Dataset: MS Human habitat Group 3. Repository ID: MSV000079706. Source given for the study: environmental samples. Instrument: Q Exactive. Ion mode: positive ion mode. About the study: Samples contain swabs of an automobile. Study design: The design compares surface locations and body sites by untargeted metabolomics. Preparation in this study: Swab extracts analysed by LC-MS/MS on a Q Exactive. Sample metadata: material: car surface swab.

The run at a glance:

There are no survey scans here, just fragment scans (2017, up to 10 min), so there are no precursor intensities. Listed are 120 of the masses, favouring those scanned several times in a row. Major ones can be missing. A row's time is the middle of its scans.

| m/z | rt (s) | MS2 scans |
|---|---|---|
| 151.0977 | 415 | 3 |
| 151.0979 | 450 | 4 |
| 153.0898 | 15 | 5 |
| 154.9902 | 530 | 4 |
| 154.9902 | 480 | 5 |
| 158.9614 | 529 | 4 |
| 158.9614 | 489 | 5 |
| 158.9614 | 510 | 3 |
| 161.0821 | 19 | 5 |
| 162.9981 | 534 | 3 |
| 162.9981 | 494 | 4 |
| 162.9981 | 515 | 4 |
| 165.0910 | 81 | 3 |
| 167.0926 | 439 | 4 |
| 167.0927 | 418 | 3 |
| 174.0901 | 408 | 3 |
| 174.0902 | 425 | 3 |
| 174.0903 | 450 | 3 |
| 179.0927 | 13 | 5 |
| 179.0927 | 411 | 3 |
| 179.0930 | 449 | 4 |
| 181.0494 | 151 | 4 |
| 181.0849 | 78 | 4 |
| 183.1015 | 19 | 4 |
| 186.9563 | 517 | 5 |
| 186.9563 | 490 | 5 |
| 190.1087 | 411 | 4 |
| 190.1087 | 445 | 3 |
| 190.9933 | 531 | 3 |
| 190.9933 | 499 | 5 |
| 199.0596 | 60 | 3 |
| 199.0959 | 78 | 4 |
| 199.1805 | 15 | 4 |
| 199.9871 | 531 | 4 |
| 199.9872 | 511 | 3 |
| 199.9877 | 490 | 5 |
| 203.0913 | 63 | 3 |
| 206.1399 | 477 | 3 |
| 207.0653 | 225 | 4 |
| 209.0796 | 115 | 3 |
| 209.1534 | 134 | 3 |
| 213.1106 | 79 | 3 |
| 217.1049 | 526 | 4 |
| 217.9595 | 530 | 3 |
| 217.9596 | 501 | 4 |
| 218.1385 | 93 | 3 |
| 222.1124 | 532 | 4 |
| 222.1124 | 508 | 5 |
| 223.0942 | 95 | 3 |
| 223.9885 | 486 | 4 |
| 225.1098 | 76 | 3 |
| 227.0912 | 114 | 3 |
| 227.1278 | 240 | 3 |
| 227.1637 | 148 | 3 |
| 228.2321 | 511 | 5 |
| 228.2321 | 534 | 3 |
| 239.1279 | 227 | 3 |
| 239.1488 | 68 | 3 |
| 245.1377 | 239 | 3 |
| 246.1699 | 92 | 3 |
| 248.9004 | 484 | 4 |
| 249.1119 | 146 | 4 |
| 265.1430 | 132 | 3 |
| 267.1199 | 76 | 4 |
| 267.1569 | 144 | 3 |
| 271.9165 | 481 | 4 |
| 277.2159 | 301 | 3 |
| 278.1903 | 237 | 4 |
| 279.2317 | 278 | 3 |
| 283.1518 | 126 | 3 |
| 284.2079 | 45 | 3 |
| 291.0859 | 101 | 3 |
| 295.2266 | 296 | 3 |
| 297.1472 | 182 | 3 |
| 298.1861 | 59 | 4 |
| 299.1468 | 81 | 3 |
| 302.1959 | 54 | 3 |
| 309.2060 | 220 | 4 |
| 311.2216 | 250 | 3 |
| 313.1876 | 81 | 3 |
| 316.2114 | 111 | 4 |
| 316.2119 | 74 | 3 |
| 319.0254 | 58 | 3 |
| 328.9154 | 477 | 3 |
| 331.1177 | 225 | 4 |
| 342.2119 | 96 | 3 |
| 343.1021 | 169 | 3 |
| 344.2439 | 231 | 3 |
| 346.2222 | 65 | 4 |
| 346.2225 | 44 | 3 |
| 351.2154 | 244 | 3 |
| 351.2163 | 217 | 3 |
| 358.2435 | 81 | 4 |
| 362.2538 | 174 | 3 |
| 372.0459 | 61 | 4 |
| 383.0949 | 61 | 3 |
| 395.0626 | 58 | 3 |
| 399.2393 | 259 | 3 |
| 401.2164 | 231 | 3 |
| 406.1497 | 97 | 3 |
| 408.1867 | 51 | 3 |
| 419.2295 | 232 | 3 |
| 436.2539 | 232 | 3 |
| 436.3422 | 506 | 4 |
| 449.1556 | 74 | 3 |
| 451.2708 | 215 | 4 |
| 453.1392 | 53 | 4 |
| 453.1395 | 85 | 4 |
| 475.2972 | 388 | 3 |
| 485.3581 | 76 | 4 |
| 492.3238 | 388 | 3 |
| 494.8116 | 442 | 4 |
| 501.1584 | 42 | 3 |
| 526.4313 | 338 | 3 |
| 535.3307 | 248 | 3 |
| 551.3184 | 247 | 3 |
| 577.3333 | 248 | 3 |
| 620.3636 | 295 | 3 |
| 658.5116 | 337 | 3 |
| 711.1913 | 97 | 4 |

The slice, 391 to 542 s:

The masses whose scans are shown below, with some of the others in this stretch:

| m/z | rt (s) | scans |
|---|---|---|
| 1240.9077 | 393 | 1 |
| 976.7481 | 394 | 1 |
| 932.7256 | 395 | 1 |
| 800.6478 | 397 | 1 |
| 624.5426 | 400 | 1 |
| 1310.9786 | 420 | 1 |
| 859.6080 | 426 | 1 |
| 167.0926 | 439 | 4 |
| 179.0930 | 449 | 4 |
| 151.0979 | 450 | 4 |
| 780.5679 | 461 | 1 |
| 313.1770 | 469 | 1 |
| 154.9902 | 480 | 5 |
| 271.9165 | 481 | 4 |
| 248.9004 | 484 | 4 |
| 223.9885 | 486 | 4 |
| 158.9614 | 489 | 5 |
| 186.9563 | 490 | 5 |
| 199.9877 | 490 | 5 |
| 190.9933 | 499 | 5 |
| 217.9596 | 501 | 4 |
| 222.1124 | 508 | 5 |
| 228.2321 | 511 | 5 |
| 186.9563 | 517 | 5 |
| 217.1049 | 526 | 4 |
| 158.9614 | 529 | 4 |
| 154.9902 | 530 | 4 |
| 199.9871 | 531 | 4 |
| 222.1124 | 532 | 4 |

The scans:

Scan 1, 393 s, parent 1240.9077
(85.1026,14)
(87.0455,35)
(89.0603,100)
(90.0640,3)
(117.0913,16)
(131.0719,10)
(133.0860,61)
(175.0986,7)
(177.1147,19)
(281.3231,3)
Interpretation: Low-mass fragments fit 117.0913 C6H13O2+, 89.0603 C4H9O2+. Often a marker: 89.0603 (polyethylene glycol unit); isomers are possible.

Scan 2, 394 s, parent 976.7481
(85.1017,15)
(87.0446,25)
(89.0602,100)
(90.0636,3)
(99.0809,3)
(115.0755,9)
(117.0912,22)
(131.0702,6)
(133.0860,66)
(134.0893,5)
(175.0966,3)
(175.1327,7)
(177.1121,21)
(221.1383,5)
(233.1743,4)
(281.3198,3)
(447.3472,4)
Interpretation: Low-mass fragments fit 117.0912 C6H13O2+, 115.0755 C6H11O2+, 89.0602 C4H9O2+, 87.0446 C4H7O2+, 85.1017 C6H13+. Often a marker: 89.0602 (polyethylene glycol unit); isomers are possible.

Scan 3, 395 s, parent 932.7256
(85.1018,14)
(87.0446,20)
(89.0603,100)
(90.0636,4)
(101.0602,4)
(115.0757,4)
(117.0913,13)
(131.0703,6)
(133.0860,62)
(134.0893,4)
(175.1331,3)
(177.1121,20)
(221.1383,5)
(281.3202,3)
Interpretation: Best ion formula, uncertain: C48H102NO15+.
Peak assignments:
  m/z 85.1018 C6H13+
  m/z 87.0446 C4H7O2+
  m/z 89.0603 C4H9O2+
  m/z 117.0913 C6H13O2+
  m/z 131.0703 C6H11O3+
  m/z 177.1121 C8H17O4+
  m/z 221.1383 C10H21O5+

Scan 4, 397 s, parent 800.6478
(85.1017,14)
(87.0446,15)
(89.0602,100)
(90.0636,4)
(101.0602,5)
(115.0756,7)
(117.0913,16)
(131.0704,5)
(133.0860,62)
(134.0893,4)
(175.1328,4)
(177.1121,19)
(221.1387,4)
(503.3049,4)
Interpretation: Likely formula C42H86O12 ([M+NH4]+, ion C42H90NO12+).
Candidates for C42H86O12 [M+NH4]+, with the chance of each:
  CCCCCCCCCCCCCCOCC(C)OCC(C)OCC(C)OCC(C)OCC(C)OCC(C)OCCOCCOCCOCCOCCO, p=0.25
  none of these, p=0.75
Peak assignments:
  m/z 85.1017 C6H13+
  m/z 87.0446 C4H7O2+
  m/z 101.0602 C5H9O2+
  m/z 115.0756 C6H11O2+
  m/z 117.0913 C6H13O2+
  m/z 131.0704 C6H11O3+
  m/z 175.1328 C9H19O3+
  m/z 503.3049 C22H47O12+

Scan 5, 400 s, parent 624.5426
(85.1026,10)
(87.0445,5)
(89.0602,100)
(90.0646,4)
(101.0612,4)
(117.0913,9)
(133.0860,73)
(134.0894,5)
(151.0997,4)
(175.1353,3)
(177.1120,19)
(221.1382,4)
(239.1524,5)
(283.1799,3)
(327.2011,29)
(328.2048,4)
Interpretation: Best ion formula, uncertain: C34H74NO8+. Likely class: Organooxygen compounds.
Candidates for C34H70O8 [M+NH4]+, with the chance of each:
  CCCCCCCCCCOCCOCCOCCOCCOCCOCCOCCOCCCCCCCCCC, p=0.30
  CC(C)CCCC(C)CCCC(C)CCCC(C)CCOCCOCCOCCOCCOCCOCCOCCO, p=0.06
  CCCCCCCCCCCCCCCCCCCCOCCOCCOCCOCCOCCOCCOCCO (in silico), p=0.06
  none of these, p=0.58
Peak assignments:
  m/z 87.0445 C4H7O2+
  m/z 117.0913 C6H13O2+
  m/z 327.2011 C14H31O8+

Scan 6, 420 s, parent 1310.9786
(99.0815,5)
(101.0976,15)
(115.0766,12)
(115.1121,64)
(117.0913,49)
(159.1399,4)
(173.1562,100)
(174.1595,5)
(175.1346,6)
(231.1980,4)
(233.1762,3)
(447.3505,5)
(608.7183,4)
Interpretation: Low-mass fragments fit 117.0913 C6H13O2+, 115.1121 C7H15O+, 99.0815 C6H11O+.

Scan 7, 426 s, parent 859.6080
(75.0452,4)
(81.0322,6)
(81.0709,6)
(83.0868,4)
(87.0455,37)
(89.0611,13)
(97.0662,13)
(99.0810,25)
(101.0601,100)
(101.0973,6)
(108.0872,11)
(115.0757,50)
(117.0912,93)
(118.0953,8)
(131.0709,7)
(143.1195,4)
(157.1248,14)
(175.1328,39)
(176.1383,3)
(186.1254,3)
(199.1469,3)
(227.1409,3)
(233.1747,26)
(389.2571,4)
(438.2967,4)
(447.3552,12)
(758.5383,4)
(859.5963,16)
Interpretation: Low-mass fragments fit 131.0709 C6H11O3+, 117.0912 C6H13O2+, 115.0757 C6H11O2+, 101.0601 C5H9O2+, 99.0810 C6H11O+.

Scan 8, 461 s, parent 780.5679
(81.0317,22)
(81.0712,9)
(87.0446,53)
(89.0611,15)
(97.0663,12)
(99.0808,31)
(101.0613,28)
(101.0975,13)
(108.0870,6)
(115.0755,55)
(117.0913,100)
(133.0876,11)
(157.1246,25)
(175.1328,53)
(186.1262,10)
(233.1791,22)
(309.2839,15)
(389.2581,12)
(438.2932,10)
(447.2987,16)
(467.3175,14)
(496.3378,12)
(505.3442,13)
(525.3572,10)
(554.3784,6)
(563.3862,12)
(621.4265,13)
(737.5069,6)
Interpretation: Low-mass fragments fit 117.0913 C6H13O2+, 115.0755 C6H11O2+, 99.0808 C6H11O+, 87.0446 C4H7O2+.

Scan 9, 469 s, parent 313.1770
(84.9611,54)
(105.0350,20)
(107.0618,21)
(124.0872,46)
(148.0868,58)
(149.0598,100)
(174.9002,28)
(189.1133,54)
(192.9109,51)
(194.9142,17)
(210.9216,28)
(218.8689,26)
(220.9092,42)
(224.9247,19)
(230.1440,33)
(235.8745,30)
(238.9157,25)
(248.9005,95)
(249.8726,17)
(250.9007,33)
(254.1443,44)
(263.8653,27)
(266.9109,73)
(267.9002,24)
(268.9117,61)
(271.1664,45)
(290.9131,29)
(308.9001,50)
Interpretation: Best ion formula, uncertain: C16H21N6O+. Another ion of the same compound would help confirm this. Some main peaks are unassigned, so the spectrum may be mixed.

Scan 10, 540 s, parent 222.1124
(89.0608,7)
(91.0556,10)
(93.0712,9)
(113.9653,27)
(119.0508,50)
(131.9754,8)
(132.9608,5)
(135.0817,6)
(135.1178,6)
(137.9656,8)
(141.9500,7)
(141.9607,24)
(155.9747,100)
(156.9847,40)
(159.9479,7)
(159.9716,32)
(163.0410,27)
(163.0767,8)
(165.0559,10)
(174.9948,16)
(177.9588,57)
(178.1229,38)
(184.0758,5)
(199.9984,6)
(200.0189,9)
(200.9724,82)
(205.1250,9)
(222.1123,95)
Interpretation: Best ion formula, uncertain: C12H16NO3+. This spectrum alone may not be enough to confirm it. Some main peaks are unassigned, so the spectrum may be mixed.

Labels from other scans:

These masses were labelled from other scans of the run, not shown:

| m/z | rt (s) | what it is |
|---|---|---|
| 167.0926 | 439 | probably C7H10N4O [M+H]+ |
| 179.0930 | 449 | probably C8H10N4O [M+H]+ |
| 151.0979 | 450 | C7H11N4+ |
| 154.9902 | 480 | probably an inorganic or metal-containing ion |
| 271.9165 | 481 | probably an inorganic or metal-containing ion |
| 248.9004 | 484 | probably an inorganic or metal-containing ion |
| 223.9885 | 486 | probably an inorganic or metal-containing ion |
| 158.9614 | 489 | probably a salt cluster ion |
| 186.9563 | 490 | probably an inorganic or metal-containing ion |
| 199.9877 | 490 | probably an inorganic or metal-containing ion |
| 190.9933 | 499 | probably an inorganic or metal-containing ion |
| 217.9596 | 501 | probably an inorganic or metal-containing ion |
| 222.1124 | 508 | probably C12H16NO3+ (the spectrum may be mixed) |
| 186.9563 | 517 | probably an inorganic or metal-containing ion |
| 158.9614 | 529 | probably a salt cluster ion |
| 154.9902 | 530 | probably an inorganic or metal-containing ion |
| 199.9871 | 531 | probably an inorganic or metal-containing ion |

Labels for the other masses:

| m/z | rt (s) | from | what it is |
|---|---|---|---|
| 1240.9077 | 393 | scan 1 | no label |
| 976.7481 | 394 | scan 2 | no label |
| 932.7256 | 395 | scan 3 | tentatively C48H102NO15+ |
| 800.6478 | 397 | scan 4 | probably C42H86O12 [M+NH4]+ |
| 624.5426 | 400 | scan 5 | tentatively C34H74NO8+ |
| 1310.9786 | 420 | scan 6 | no label |
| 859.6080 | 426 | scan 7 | no label |
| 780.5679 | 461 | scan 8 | no label |
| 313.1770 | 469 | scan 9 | tentatively C16H21N6O+ (the spectrum may be mixed) |
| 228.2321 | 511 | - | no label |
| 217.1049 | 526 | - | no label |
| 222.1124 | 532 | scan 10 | tentatively C12H16NO3+ (the spectrum may be mixed) |